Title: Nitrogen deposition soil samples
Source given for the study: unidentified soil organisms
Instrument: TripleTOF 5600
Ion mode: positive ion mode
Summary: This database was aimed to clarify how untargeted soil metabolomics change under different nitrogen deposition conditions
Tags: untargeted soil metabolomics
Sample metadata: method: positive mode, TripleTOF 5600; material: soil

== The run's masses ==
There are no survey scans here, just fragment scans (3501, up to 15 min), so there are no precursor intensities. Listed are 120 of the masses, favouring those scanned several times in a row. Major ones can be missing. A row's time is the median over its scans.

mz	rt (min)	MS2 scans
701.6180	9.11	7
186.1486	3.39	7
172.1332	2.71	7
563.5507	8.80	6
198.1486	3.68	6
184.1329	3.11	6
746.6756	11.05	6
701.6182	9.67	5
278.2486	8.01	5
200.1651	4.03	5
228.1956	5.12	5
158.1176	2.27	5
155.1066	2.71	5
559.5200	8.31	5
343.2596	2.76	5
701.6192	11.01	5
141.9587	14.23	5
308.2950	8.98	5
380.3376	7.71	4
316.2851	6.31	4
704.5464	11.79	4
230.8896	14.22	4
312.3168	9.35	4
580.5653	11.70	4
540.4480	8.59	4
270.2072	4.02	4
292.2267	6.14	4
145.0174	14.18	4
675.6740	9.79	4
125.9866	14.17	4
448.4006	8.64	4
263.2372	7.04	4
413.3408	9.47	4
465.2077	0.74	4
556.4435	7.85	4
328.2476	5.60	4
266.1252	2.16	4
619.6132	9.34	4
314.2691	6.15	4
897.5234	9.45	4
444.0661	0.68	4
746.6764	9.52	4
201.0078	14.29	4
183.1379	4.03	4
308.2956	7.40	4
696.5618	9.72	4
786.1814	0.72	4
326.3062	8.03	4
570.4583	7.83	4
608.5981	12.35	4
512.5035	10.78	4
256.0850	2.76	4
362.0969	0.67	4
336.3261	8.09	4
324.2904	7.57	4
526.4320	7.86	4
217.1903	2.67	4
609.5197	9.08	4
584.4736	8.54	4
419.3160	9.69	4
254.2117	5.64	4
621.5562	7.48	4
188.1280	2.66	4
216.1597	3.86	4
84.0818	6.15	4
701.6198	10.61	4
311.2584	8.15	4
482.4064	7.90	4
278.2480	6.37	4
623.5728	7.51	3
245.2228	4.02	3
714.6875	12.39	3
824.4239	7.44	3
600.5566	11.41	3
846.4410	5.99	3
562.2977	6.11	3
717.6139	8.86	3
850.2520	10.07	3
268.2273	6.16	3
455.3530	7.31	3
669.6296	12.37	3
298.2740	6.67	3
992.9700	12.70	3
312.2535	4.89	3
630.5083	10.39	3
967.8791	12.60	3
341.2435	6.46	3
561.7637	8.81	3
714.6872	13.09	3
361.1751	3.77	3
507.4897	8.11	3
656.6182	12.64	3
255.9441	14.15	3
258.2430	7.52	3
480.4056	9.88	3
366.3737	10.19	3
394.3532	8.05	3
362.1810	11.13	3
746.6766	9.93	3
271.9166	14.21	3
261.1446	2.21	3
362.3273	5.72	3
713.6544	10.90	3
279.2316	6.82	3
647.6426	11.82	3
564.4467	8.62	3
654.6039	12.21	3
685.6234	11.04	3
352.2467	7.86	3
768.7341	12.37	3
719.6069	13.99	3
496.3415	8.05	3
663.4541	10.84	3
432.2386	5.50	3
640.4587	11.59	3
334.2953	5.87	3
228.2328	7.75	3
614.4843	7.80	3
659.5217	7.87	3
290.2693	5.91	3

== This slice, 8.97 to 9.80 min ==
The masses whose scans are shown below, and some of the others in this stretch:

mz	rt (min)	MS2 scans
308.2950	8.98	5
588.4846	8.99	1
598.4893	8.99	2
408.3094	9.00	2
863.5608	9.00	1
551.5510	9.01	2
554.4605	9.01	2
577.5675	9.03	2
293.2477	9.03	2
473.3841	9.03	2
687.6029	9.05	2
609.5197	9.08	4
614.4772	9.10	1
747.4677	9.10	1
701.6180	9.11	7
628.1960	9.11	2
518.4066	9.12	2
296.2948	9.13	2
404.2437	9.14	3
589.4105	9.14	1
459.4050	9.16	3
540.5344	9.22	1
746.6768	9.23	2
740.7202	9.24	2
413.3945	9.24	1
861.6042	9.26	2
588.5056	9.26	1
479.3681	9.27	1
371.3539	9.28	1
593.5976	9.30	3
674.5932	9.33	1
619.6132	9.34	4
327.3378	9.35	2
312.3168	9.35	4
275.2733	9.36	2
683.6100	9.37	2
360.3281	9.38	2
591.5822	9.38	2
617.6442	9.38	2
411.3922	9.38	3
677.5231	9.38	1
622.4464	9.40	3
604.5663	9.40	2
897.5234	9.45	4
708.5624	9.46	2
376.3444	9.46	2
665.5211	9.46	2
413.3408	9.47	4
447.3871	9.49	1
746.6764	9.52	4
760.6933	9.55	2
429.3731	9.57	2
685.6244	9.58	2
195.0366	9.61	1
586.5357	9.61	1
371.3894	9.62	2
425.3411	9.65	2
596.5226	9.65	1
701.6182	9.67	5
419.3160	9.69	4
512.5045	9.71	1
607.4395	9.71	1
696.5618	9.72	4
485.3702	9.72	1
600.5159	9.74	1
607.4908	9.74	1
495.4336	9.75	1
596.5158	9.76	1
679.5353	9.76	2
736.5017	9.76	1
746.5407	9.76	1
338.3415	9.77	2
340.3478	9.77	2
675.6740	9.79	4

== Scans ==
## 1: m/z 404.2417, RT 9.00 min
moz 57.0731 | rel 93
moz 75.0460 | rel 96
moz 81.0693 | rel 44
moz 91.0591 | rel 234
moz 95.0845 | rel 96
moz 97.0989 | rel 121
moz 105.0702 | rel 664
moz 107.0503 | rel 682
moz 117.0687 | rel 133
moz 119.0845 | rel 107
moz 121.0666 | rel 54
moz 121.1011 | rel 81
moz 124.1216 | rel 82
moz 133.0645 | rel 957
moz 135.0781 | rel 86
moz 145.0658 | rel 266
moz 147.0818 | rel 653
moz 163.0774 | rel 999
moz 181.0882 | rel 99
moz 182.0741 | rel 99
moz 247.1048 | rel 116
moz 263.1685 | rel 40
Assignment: Fragments with one fitting formula: 121.1011 C9H13+, 107.0503 C7H7O+, 105.0702 C8H9+.

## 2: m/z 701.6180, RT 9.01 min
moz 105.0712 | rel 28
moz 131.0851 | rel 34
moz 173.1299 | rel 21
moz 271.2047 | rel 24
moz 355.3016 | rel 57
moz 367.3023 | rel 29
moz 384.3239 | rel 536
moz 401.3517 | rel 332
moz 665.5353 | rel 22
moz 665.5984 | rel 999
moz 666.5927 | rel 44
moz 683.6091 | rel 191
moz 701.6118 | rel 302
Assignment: Tentatively CCCCCCC(O)CCCCCCCCCCC(=O)NCc1cccc(CNC(=O)CCCCCCCCCCC(O)CCCCCC)c1 or a related isomer (C44H80N2O4, [M+H]+). Likely class: Fatty Acyls.
Fragment ions: 701.6118 precursor; 683.6091 C44H79N2O3+ (H2O lost); 665.5984 C44H77N2O2+ (2 H2O lost); 401.3517 C26H45N2O+; 355.3016 C25H39O+

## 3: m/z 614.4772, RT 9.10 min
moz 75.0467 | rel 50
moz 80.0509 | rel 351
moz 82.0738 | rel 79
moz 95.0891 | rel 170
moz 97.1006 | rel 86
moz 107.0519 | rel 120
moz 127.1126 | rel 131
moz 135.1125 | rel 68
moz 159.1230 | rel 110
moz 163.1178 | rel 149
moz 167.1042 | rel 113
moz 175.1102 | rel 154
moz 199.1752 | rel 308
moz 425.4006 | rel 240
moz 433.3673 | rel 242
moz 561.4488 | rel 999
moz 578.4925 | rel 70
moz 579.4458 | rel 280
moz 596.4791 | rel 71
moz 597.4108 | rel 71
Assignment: Fragments with one fitting formula: 135.1125 C5H15N2O2+, 127.1126 C8H15O+, 97.1006 C7H13+.

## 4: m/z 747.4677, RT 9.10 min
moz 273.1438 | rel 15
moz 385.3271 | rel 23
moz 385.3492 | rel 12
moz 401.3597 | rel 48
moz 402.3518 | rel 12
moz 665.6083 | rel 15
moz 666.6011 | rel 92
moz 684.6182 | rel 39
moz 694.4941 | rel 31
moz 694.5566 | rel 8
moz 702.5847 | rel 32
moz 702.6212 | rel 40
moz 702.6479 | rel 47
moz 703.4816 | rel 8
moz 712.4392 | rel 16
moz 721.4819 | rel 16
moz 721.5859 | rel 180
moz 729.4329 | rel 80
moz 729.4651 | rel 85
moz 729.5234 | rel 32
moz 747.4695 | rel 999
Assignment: Best ion formula, uncertain: C40H68NaO11+. Another ion of the same compound would help confirm this.

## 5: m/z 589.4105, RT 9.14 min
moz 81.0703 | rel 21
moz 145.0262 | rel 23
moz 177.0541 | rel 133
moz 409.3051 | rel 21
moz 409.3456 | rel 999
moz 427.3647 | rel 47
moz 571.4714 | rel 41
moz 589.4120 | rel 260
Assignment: Composition C35H57O7+; not identified further. Another ion of the same compound would help confirm this.
Fragment ions: 589.4120 precursor; 409.3456 C29H45O+ (C6H12O6 lost); 177.0541 C10H9O3+

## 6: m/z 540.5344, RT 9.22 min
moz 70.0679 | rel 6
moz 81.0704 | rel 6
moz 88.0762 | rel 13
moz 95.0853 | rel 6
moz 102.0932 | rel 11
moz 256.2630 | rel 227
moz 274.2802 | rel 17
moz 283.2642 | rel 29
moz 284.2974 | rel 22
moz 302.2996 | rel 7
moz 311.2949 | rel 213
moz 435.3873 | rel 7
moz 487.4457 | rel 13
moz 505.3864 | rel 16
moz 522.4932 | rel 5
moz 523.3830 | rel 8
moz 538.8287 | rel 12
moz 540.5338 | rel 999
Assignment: Composition C34H70NO3+; not identified further.
Fragment ions: 540.5338 precursor; 311.2949 C20H39O2+; 283.2642 C18H35O2+; 256.2630 C16H34NO+; 88.0762 C4H10NO+

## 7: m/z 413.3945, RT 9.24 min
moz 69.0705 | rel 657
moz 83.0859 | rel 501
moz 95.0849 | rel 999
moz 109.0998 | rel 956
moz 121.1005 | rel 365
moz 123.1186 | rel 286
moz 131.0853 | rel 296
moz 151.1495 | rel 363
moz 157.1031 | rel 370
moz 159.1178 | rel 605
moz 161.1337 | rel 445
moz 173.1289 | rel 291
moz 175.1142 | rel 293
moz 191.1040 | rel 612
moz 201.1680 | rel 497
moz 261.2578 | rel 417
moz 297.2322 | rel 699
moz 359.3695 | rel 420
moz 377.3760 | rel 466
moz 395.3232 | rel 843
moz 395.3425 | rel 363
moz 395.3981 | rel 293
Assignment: Fragments with one fitting formula: 161.1337 C12H17+, 159.1178 C12H15+, 131.0853 C10H11+, 83.0859 C6H11+, 69.0705 C5H9+.

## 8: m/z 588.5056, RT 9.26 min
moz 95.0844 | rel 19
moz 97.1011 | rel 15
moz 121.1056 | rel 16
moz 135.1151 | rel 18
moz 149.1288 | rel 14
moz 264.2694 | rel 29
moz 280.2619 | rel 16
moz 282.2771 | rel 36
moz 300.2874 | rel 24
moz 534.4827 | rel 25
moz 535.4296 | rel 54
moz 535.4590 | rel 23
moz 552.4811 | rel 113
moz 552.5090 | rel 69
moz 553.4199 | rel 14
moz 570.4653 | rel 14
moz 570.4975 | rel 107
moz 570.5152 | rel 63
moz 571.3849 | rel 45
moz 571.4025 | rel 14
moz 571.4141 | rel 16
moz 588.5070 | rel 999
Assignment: Mass differences fit H2O to 570.4975. Fragments with one fitting formula: 97.1011 C7H13+.

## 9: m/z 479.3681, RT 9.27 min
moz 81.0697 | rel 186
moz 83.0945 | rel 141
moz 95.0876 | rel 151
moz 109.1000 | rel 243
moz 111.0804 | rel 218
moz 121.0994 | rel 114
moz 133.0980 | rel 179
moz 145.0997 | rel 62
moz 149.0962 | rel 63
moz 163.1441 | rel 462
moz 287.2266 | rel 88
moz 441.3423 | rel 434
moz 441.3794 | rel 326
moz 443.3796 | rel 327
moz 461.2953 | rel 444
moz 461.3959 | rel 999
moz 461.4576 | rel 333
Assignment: Fragments with one fitting formula: 163.1441 C7H19N2O2+, 81.0697 C6H9+.

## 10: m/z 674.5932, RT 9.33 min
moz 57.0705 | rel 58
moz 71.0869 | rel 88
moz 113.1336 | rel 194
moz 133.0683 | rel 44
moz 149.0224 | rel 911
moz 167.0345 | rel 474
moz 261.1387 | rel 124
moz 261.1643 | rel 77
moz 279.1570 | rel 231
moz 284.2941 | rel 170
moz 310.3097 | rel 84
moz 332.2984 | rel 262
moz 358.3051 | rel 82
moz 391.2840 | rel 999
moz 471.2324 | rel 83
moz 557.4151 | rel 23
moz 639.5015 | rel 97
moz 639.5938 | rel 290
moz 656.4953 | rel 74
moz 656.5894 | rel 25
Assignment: Fragments with one fitting formula: 113.1336 C8H17+, 57.0705 C4H9+.

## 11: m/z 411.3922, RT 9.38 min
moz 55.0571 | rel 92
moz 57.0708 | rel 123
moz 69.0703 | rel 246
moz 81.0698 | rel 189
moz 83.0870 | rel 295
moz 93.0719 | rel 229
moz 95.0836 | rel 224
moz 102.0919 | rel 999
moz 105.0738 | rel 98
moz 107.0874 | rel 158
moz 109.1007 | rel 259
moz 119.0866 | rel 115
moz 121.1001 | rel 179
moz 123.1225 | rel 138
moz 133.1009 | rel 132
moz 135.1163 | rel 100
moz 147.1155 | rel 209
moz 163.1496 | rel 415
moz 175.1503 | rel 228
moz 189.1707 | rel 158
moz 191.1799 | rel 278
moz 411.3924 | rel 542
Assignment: Composition C25H51N2O2+; not identified further. This scan alone may not settle the call.
Fragment ions: 411.3924 precursor; 191.1799 C14H23+; 135.1163 C10H15+; 133.1009 C10H13+; 119.0866 C9H11+; 109.1007 C8H13+; 102.0919 C5H12NO+; 81.0698 C6H9+; 69.0703 C5H9+; 57.0708 C4H9+

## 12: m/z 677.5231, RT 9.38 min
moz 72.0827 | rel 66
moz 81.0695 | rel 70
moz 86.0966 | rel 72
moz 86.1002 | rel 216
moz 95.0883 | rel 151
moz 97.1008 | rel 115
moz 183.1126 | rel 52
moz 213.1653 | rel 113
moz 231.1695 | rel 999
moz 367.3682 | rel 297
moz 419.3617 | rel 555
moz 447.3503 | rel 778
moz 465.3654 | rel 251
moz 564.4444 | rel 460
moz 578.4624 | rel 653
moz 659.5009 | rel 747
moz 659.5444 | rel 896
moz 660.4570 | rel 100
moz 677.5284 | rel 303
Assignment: Fragments with one fitting formula: 97.1008 C7H13+, 86.0966 C5H12N+, 81.0695 C6H9+.

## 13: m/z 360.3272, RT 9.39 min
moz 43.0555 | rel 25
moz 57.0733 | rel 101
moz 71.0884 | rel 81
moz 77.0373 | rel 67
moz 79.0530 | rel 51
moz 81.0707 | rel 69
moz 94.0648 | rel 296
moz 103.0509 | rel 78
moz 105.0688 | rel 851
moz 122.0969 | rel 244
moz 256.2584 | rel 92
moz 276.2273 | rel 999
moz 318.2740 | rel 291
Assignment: Fragments with one fitting formula: 122.0969 C8H12N+, 94.0648 C6H8N+, 81.0707 C6H9+.

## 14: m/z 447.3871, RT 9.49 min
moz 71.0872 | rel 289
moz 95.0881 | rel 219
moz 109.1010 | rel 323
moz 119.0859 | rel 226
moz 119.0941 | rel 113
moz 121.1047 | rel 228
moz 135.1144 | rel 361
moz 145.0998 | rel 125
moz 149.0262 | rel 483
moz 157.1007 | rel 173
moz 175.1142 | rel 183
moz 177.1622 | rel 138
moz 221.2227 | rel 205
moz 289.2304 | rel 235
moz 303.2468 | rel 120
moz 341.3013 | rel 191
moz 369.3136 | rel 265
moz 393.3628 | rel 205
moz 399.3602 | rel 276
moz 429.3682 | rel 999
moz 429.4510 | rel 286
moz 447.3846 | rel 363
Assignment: Fragments with one fitting formula: 157.1007 C12H13+, 119.0859 C9H11+, 109.1010 C8H13+.

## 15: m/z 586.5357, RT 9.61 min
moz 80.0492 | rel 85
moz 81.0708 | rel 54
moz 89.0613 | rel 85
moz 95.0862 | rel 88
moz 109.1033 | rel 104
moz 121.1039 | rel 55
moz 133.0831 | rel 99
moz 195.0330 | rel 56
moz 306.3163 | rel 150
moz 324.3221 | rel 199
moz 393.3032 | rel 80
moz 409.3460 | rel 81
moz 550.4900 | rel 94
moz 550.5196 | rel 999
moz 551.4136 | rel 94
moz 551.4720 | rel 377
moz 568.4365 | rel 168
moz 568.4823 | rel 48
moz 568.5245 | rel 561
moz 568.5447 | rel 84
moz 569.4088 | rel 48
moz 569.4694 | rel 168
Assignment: Mass differences fit H2O to 568.5245. Fragments with one fitting formula: 95.0862 C7H11+, 81.0708 C6H9+, 80.0492 C5H6N+.

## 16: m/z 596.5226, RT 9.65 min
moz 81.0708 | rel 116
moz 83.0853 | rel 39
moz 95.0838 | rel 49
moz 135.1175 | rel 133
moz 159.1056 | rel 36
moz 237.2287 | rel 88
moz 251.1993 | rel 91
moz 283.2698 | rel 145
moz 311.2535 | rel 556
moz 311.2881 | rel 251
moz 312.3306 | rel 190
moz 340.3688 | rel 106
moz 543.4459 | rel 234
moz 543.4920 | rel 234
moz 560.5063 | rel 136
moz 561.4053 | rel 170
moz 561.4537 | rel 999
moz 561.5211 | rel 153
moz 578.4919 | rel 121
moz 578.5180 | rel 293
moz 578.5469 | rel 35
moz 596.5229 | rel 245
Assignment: Fragments with one fitting formula: 135.1175 C10H15+, 81.0708 C6H9+.

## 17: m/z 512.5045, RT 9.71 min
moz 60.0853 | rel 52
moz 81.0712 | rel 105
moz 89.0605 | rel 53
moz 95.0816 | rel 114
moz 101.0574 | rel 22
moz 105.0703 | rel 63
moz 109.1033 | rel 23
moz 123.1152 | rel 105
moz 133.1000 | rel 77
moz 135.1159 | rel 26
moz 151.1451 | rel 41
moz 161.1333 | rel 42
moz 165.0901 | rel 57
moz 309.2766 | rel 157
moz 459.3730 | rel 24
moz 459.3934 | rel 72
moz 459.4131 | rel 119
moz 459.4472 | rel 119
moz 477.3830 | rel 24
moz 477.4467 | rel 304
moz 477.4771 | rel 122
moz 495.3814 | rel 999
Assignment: Fragments with one fitting formula: 105.0703 C8H9+, 89.0605 C4H9O2+.

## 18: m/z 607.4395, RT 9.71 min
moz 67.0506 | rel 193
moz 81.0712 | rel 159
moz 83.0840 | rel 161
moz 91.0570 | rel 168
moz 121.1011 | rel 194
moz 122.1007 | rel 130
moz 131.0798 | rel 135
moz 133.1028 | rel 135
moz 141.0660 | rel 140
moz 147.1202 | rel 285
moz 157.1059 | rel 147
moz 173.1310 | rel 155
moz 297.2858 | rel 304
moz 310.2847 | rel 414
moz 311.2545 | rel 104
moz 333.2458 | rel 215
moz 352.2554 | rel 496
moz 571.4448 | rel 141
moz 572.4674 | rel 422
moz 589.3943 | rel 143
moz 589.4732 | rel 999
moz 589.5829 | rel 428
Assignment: Best ion formula, uncertain: C39H59O5+. Another ion of the same compound would help confirm this.

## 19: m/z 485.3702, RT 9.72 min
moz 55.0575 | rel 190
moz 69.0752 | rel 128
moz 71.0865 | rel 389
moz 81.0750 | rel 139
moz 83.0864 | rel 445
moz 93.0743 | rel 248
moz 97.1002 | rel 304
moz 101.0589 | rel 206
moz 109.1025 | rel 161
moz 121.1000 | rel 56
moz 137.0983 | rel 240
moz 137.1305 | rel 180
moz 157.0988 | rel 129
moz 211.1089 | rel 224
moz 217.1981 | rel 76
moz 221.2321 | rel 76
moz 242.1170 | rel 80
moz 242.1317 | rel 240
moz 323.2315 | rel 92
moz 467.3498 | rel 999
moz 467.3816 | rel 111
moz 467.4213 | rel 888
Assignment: Fragments with one fitting formula: 83.0864 C6H11+, 71.0865 C5H11+.

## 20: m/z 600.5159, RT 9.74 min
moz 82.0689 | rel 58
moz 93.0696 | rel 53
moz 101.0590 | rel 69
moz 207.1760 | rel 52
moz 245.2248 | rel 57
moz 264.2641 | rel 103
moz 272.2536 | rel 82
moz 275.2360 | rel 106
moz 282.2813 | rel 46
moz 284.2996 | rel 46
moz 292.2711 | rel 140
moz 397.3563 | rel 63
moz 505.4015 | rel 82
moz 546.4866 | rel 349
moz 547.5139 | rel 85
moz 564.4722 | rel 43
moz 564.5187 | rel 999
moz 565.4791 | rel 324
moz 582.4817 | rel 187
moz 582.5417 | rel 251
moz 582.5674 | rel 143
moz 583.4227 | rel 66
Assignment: Mass differences fit H2O + NH3 to 565.4791, 3 H2O to 546.4866. Fragments with one fitting formula: 93.0696 C7H9+.

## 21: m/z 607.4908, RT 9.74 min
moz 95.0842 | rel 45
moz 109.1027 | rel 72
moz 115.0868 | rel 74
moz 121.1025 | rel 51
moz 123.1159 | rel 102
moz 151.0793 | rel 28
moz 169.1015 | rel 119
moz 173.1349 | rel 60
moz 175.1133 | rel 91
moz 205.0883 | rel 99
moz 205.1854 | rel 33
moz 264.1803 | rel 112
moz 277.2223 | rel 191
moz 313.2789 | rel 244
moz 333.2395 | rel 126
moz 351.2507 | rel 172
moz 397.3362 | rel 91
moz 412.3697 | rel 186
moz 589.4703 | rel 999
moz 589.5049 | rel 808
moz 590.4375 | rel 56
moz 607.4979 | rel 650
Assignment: Fragments with one fitting formula: 169.1015 C13H13+, 121.1025 C9H13+, 115.0868 C5H11N2O+.

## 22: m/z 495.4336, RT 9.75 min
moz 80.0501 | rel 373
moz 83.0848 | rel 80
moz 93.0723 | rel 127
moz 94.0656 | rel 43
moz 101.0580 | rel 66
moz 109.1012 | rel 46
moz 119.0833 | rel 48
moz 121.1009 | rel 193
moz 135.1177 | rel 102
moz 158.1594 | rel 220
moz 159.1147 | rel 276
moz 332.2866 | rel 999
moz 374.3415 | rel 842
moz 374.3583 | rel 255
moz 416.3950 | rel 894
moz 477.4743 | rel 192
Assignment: Fragments with one fitting formula: 135.1177 C10H15+, 121.1009 C9H13+, 83.0848 C6H11+, 80.0501 C5H6N+.

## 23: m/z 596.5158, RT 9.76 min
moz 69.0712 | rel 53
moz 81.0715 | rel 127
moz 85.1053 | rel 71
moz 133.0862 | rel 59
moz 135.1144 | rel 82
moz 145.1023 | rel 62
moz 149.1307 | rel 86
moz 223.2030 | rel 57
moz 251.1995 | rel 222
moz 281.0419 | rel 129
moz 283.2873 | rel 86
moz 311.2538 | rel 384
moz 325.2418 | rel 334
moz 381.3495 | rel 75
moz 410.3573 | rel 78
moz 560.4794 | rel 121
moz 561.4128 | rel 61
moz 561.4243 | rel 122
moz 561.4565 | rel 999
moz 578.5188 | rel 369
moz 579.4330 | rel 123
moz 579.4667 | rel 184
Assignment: Fragments with one fitting formula: 145.1023 C11H13+.

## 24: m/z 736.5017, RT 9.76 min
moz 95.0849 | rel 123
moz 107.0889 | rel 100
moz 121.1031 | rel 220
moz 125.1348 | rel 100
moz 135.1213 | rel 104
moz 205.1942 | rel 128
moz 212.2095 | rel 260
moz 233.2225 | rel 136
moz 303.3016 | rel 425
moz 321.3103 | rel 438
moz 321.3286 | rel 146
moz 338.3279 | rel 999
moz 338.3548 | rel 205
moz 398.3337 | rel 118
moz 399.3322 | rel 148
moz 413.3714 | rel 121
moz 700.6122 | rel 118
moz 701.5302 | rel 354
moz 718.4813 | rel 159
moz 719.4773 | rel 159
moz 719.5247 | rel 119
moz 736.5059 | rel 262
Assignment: Mass differences fit NH3 to 719.4773.

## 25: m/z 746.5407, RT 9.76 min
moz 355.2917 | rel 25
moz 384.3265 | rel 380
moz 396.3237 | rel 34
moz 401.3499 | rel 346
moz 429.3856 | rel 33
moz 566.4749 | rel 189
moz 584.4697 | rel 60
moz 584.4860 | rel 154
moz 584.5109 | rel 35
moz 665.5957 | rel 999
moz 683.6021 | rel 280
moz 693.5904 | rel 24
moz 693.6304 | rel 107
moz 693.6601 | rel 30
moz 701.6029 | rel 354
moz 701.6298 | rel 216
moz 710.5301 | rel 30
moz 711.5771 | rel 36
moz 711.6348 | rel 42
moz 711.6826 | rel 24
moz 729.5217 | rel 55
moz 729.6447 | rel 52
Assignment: Mass differences fit C6H10O5 to 584.4860, C6H12O6 to 566.4749.

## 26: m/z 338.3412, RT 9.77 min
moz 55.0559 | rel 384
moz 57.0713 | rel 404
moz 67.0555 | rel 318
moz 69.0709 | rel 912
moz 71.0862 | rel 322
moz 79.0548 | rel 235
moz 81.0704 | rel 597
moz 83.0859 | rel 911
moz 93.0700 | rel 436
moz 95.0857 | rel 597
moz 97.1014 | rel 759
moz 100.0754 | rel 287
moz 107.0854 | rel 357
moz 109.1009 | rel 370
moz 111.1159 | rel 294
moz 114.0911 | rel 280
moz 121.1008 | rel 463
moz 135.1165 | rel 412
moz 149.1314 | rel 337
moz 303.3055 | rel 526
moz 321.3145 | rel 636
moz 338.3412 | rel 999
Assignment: Composition C22H44NO+; not identified further. Likely class: Fatty Acyls.
Fragment ions: 338.3412 precursor; 321.3145 C22H41O+ (NH3 lost); 303.3055 C22H39+ (H2O + NH3 lost); 135.1165 C10H15+; 121.1008 C9H13+; 114.0911 C6H12NO+; 111.1159 C8H15+; 109.1009 C8H13+; 107.0854 C8H11+; 100.0754 C5H10NO+; 97.1014 C7H13+; 95.0857 C7H11+; 93.0700 C7H9+; 83.0859 C6H11+; 81.0704 C6H9+; 79.0548 C6H7+; 71.0862 C5H11+; 69.0709 C5H9+

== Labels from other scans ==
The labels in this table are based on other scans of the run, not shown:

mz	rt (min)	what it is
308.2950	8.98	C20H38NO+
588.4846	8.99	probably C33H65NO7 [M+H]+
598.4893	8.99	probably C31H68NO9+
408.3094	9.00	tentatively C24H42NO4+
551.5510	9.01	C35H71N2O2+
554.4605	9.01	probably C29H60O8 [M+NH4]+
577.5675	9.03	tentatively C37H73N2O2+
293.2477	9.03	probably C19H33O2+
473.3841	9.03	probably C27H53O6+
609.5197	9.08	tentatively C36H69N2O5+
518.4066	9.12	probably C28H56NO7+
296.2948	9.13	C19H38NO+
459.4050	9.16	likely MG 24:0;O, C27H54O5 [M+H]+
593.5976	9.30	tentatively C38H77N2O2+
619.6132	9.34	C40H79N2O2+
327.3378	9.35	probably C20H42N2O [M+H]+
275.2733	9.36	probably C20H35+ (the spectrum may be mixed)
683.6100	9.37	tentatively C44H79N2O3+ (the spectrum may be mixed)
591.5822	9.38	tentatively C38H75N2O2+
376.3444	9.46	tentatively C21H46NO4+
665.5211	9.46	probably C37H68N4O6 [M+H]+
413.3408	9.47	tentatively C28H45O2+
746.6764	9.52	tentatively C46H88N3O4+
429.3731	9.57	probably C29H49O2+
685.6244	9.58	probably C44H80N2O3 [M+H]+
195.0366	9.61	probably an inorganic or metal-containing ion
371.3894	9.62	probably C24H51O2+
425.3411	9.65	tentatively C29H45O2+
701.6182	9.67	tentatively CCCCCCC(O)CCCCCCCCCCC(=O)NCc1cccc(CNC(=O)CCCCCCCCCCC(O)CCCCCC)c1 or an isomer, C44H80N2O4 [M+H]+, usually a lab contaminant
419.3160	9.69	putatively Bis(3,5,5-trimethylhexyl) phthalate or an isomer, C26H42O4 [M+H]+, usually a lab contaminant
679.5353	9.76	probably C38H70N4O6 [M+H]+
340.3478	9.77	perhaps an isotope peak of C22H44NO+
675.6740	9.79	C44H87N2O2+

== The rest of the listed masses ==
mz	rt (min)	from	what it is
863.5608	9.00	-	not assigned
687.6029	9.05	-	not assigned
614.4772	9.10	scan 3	not assigned
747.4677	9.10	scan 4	tentatively C40H68NaO11+
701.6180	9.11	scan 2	tentatively CCCCCCC(O)CCCCCCCCCCC(=O)NCc1cccc(CNC(=O)CCCCCCCCCCC(O)CCCCCC)c1 or an isomer, C44H80N2O4 [M+H]+, usually a lab contaminant
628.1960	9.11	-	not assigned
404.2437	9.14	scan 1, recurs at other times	not assigned (perhaps background, or a peak's tail)
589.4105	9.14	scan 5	probably C35H57O7+
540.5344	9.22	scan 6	C34H70NO3+
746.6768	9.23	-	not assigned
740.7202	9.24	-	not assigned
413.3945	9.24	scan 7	not assigned
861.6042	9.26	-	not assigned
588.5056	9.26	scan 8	not assigned
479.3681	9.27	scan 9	not assigned
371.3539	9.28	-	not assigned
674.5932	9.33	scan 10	not assigned
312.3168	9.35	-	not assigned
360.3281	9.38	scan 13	not assigned
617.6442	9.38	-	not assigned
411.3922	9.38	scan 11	probably C25H51N2O2+
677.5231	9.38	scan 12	not assigned
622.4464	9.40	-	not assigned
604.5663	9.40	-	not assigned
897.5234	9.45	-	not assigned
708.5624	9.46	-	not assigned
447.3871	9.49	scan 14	not assigned
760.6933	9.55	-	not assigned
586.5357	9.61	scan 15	not assigned
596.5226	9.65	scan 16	not assigned
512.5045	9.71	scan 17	not assigned
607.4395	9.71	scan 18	tentatively C39H59O5+
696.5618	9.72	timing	probably [M+NH4]+ of the molecule that gives 679.5353 (C38H70N4O6)
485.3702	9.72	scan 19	not assigned
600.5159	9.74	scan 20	not assigned
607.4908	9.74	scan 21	not assigned
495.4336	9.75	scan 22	not assigned
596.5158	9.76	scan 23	not assigned
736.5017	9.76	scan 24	not assigned
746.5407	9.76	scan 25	not assigned
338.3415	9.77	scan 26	C22H44NO+

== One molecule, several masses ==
- At 9.76 min, 2 masses probably come from one molecule, C38H70N4O6: 679.5353 [M+H]+ and 696.5618 [M+NH4]+.